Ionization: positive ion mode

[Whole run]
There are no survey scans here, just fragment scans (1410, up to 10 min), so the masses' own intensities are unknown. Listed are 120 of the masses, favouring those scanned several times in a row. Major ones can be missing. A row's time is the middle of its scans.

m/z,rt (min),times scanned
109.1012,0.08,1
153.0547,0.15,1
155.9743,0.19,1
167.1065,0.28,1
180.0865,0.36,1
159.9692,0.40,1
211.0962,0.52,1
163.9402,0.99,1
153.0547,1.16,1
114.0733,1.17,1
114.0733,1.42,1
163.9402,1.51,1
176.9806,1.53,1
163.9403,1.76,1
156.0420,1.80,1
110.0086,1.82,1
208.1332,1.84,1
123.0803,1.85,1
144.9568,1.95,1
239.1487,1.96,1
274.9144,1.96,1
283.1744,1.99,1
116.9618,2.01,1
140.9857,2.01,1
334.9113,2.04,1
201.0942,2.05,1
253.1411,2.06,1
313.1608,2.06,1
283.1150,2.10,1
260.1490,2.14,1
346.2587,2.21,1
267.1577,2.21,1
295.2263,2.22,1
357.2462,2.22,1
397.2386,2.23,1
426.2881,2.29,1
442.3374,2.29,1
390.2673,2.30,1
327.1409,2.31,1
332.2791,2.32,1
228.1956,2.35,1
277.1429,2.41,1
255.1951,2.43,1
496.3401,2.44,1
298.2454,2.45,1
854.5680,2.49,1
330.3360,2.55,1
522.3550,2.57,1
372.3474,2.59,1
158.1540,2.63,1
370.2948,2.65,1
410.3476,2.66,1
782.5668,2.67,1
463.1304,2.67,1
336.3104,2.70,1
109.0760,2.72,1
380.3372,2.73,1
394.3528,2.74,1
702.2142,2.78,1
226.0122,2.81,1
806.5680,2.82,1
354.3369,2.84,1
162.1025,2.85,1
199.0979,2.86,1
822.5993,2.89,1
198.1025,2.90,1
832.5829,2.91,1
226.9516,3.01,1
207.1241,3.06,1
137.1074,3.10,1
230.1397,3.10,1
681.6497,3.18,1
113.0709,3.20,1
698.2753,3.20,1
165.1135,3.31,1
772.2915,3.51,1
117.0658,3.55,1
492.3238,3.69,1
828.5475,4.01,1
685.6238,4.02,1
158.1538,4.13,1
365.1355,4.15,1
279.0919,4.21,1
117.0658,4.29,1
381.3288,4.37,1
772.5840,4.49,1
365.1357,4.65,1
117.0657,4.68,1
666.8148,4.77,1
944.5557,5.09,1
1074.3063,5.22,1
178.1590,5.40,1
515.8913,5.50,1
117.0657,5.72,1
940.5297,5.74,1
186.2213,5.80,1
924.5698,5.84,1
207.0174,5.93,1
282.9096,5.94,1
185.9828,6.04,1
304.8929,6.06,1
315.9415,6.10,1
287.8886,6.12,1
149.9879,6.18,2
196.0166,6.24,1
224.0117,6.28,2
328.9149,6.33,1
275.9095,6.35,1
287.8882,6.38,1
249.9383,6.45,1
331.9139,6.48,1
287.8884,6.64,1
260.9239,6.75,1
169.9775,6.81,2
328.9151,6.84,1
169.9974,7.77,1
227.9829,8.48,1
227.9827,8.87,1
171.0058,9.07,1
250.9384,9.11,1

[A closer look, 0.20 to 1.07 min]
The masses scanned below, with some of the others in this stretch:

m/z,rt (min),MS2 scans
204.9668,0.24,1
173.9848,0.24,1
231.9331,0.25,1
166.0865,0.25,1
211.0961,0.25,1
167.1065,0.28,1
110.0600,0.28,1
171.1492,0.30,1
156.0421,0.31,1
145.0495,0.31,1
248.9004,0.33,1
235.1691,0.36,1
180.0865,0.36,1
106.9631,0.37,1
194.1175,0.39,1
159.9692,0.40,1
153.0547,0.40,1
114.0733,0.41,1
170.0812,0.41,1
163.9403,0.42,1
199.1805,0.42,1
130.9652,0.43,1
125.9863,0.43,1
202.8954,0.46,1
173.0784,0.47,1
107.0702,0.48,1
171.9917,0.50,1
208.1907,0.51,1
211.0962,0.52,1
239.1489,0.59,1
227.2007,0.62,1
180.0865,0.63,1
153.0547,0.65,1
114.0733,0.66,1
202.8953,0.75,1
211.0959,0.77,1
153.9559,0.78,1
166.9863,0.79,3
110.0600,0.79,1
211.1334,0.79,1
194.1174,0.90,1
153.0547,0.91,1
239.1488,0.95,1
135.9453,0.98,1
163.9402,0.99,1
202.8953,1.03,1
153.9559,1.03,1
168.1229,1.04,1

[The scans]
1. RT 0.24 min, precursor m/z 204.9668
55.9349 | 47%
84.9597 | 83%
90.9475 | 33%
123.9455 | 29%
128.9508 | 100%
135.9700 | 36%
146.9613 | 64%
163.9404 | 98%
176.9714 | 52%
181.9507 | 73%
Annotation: Reads as inorganic or metal-containing ion. Estimated probability 0.80.

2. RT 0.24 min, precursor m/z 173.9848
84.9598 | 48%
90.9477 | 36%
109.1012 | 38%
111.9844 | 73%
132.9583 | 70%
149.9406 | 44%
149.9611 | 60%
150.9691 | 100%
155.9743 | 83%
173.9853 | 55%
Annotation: Reads as inorganic or metal-containing ion. Estimated probability 0.65.

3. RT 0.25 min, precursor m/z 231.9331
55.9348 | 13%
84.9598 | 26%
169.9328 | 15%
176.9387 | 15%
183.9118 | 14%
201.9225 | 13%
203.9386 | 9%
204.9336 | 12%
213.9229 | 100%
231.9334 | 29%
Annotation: Reads as inorganic or metal-containing ion. Estimated probability 0.80.

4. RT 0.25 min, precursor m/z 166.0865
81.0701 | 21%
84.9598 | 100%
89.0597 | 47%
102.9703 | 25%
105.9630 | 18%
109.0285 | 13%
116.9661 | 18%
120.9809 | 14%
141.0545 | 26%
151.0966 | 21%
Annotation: Tentative composition C9H12NO2+. Some main peaks are unassigned, so the spectrum may be mixed.

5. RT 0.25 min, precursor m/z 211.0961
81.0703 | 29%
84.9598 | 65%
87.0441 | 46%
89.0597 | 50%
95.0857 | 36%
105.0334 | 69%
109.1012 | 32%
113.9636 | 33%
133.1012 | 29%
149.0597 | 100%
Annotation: Low-mass fragments fit 109.1012 C8H13+, 95.0857 C7H11+, 89.0597 C4H9O2+, 87.0441 C4H7O2+, 81.0703 C6H9+. Often a marker: 89.0597 (polyethylene glycol unit); isomers are possible.

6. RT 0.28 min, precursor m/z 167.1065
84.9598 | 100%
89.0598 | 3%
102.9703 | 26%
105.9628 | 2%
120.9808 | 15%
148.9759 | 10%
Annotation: Tentative composition C10H15O2+. Some main peaks are unassigned, so the spectrum may be mixed.

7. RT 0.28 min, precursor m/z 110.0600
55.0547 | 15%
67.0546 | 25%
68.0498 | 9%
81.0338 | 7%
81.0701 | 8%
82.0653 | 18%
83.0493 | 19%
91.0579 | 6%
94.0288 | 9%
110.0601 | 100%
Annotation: Ion formula C6H8NO+; adduct and structure open. Estimated probability 1.00.

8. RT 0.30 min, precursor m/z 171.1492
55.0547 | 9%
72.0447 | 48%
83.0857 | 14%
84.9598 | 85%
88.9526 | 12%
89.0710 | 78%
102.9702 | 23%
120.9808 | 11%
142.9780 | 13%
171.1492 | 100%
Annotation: Tentative composition C9H19N2O+. Estimated probability 0.82.

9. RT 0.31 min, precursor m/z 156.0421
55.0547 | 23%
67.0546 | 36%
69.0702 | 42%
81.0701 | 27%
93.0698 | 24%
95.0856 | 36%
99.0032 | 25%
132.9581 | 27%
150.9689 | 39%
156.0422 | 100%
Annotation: Reads as inorganic or metal-containing ion. This scan alone may not settle the call. Estimated probability 0.78.

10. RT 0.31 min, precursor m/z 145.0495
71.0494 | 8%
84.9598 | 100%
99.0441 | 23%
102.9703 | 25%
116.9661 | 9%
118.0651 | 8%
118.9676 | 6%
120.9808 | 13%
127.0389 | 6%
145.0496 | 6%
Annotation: Losses from the precursor: CH2O2 to 99.0441. Tentative composition C6H9O4+. Some main peaks are unassigned, so the spectrum may be mixed.

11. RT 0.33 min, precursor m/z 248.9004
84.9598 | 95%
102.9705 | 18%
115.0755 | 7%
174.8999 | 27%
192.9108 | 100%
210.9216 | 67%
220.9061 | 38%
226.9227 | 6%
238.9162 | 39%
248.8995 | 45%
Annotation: Reads as inorganic or metal-containing ion. Estimated probability 0.80.

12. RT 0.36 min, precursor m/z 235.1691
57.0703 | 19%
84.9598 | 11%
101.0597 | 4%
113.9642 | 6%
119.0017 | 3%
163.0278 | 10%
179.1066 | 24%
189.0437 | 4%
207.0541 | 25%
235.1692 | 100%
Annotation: Losses from the precursor: C4H8 to 179.1066. Ion formula C15H23O2+; adduct and structure open.

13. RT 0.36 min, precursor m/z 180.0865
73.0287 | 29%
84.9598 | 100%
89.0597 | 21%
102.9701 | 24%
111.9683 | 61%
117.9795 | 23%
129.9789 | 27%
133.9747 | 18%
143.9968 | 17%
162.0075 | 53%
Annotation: Ion formula C6H14NO5+; adduct and structure open. Another ion of the same compound would help confirm this. Some main peaks are unassigned, so the spectrum may be mixed.

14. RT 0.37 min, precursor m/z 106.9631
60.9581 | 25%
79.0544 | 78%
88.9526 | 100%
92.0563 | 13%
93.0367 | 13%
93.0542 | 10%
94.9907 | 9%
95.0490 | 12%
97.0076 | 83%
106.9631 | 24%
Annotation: Losses from the precursor: H2O to 88.9526, CH2O2 to 60.9581.

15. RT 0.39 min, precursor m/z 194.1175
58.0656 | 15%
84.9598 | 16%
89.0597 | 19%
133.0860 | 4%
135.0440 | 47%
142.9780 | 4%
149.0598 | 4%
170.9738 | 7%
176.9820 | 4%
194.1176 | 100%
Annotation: Ion formula C11H16NO2+; adduct and structure open. Estimated probability 1.00.
Chance of each structure for C11H16NO2 [M]+:
0.52 (4-carboxyphenyl)methyl-trimethylazanium, C[N+](C)(C)Cc1ccc(C(=O)O)cc1
0.05 (3-carboxyphenyl)methyl-trimethylazanium, C[N+](C)(C)Cc1cccc(C(=O)O)c1
0.43 none of these

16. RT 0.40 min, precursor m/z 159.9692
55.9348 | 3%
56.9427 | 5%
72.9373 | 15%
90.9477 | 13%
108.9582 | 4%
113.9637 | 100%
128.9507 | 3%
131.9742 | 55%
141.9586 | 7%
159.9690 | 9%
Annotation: Reads as inorganic or metal-containing ion. Estimated probability 0.80.

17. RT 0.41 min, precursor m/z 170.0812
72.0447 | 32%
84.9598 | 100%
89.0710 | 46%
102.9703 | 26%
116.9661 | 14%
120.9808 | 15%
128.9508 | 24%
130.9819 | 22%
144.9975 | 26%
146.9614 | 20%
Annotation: Tentative composition C8H12NO3+. Some main peaks are unassigned, so the spectrum may be mixed.

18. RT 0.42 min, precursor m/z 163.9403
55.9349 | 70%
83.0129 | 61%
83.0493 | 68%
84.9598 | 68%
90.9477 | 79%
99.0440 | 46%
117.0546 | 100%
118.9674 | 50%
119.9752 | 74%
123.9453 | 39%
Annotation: Likely iron adduct ion: FeC2H4O5+. Estimated probability 0.93.

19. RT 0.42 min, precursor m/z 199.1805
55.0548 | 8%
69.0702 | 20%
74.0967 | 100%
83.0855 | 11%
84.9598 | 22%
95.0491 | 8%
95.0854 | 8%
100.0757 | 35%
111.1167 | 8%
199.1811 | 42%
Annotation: Likely formula C11H22N2O ([M+H]+, ion C11H23N2O+). Estimated probability 0.90.
Chance of each structure for C11H22N2O [M+H]+:
0.29 3-cyclohexyl-1,1-diethylurea, CCN(CC)C(=O)NC1CCCCC1
0.71 none of these

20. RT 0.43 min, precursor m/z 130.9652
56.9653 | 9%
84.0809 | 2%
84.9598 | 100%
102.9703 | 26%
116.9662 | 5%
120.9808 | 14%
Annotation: Reads as inorganic or metal-containing ion. Estimated probability 0.80.

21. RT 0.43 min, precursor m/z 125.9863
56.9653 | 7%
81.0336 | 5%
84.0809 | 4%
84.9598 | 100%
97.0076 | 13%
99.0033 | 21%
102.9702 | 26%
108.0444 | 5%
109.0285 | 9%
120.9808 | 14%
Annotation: Reads as inorganic or metal-containing ion. Estimated probability 0.80.

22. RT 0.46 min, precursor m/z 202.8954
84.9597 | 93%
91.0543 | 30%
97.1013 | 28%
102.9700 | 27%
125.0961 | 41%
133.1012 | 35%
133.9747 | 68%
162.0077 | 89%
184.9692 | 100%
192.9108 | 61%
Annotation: No annotation.

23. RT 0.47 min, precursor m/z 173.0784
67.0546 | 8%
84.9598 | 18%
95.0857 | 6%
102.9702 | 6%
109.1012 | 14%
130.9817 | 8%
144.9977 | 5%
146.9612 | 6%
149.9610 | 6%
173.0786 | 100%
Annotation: Ion formula C6H14NaO4+; adduct and structure open. Another ion of the same compound would help confirm this.

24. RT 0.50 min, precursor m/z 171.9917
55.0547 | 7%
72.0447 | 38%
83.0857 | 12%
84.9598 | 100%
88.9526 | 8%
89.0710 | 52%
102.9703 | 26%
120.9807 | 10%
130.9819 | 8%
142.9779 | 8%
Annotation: No annotation.

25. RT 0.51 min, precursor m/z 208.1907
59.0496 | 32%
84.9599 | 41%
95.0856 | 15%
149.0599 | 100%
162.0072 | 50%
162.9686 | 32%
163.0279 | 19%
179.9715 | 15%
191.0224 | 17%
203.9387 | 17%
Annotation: Tentative composition C10H26NO3+. The call may need more than this one scan. Some main peaks are unassigned, so the spectrum may be mixed.

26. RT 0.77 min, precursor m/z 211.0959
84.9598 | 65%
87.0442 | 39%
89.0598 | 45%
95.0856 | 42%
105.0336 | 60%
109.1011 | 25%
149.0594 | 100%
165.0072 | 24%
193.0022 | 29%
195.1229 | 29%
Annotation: Likely formula C11H14O4 ([M+H]+, ion C11H15O4+). Estimated probability 0.79.
Chance of each structure for C11H14O4 [M+H]+:
0.38 2-(2-Hydroxyethoxy)ethyl benzoate, O=C(OCCOCCO)c1ccccc1
0.62 none of these

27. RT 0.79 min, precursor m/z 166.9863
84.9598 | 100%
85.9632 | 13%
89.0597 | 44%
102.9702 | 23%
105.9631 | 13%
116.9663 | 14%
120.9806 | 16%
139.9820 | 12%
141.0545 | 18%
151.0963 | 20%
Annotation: Reads as inorganic or metal-containing ion. This scan alone may not settle the call. Estimated probability 0.78.

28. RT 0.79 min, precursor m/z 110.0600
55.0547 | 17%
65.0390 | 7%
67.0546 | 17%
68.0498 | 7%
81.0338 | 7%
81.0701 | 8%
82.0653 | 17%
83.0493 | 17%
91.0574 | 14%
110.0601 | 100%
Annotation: Ion formula C6H8NO+; adduct and structure open. Another ion of the same compound would help confirm this. Estimated probability 0.97.

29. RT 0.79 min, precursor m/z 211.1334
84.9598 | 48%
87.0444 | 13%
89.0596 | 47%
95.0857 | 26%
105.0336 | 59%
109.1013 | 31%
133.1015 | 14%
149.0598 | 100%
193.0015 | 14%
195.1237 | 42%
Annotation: Low-mass fragments fit 133.1015 C10H13+, 109.1013 C8H13+, 95.0857 C7H11+, 89.0596 C4H9O2+, 87.0444 C4H7O2+. Often a marker: 89.0596 (polyethylene glycol unit); isomers are possible.

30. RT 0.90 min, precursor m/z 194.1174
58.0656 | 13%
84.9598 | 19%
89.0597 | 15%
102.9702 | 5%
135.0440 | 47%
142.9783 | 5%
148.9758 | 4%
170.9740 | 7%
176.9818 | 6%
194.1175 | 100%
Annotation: Ion formula C11H16NO2+; adduct and structure open. Estimated probability 1.00.
Chance of each structure for C11H16NO2 [M]+:
0.52 (4-carboxyphenyl)methyl-trimethylazanium, C[N+](C)(C)Cc1ccc(C(=O)O)cc1
0.05 (3-carboxyphenyl)methyl-trimethylazanium, C[N+](C)(C)Cc1cccc(C(=O)O)c1
0.43 none of these

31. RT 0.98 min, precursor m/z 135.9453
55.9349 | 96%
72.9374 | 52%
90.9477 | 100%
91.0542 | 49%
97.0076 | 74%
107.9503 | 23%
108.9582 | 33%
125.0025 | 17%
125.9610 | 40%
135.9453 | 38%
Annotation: Reads as inorganic or metal-containing ion. Estimated probability 0.80.

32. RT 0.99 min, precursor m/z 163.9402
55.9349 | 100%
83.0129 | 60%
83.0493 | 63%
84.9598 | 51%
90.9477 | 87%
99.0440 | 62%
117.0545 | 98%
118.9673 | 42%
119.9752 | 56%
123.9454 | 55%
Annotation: Likely iron adduct ion: FeC2H4O5+. Estimated probability 0.93.

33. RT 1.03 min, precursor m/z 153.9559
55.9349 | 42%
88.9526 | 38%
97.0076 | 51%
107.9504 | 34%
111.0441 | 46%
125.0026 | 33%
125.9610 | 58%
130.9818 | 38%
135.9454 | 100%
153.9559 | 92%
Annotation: Losses from the precursor: H2O to 135.9454, CO to 125.9610, CH2O2 to 107.9504.

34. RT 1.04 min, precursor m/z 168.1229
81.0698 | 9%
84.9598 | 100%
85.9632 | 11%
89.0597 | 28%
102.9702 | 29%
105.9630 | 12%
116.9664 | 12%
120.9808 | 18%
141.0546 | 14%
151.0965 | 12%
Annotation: Losses from the precursor: NH3 to 151.0965. Likely formula C6H14O4 ([M+NH4]+, ion C6H18NO4+). Some main peaks are unassigned, so the spectrum may be mixed.

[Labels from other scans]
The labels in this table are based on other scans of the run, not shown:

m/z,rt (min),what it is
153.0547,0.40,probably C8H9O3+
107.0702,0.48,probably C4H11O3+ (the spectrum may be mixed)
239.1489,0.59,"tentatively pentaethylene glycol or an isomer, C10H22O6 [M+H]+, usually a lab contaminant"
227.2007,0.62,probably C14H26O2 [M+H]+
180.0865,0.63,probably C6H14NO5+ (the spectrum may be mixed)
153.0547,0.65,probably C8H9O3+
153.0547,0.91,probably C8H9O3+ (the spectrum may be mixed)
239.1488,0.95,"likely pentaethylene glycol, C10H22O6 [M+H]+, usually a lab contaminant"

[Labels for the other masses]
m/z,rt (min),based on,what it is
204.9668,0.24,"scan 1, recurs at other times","probably an inorganic or metal-containing ion (perhaps background, or a peak's tail)"
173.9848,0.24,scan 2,probably an inorganic or metal-containing ion
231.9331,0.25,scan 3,probably an inorganic or metal-containing ion
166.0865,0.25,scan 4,tentatively C9H12NO2+ (the spectrum may be mixed)
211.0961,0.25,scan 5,no label
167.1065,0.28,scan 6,tentatively C10H15O2+ (the spectrum may be mixed)
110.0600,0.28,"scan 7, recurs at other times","C6H8NO+ (perhaps background, or a peak's tail)"
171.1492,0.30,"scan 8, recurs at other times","tentatively C9H19N2O+ (perhaps background, or a peak's tail)"
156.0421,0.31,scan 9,probably an inorganic or metal-containing ion
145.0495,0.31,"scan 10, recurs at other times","tentatively C6H9O4+ (the spectrum may be mixed) (perhaps background, or a peak's tail)"
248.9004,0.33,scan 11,probably an inorganic or metal-containing ion
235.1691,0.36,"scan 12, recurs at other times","probably C15H23O2+ (perhaps background, or a peak's tail)"
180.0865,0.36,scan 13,probably C6H14NO5+ (the spectrum may be mixed)
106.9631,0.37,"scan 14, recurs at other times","no label (perhaps background, or a peak's tail)"
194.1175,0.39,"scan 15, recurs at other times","C11H16NO2+ (perhaps background, or a peak's tail)"
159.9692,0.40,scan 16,probably an inorganic or metal-containing ion
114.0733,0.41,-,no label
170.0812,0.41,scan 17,tentatively C8H12NO3+ (the spectrum may be mixed)
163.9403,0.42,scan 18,probably an iron adduct ion
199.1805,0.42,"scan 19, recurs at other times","probably C11H22N2O [M+H]+ (perhaps background, or a peak's tail)"
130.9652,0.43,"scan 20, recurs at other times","probably an inorganic or metal-containing ion (perhaps background, or a peak's tail)"
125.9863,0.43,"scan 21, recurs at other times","probably an inorganic or metal-containing ion (perhaps background, or a peak's tail)"
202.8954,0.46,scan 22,no label
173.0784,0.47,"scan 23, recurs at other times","probably C6H14NaO4+ (perhaps background, or a peak's tail)"
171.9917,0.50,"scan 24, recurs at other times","no label (perhaps background, or a peak's tail)"
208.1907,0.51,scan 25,tentatively C10H26NO3+ (the spectrum may be mixed)
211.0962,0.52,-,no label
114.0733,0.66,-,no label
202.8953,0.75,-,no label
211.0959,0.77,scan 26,probably C11H14O4 [M+H]+
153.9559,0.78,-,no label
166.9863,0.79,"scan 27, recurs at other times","probably an inorganic or metal-containing ion (perhaps background, or a peak's tail)"
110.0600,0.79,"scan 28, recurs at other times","probably C6H8NO+ (perhaps background, or a peak's tail)"
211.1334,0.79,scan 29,no label
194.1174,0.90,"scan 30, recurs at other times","C11H16NO2+ (perhaps background, or a peak's tail)"
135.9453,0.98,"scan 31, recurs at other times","probably an inorganic or metal-containing ion (perhaps background, or a peak's tail)"
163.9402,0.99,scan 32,probably an iron adduct ion
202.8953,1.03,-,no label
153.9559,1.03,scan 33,no label
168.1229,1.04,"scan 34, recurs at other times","probably C6H14O4 [M+NH4]+ (the spectrum may be mixed) (perhaps background, or a peak's tail)"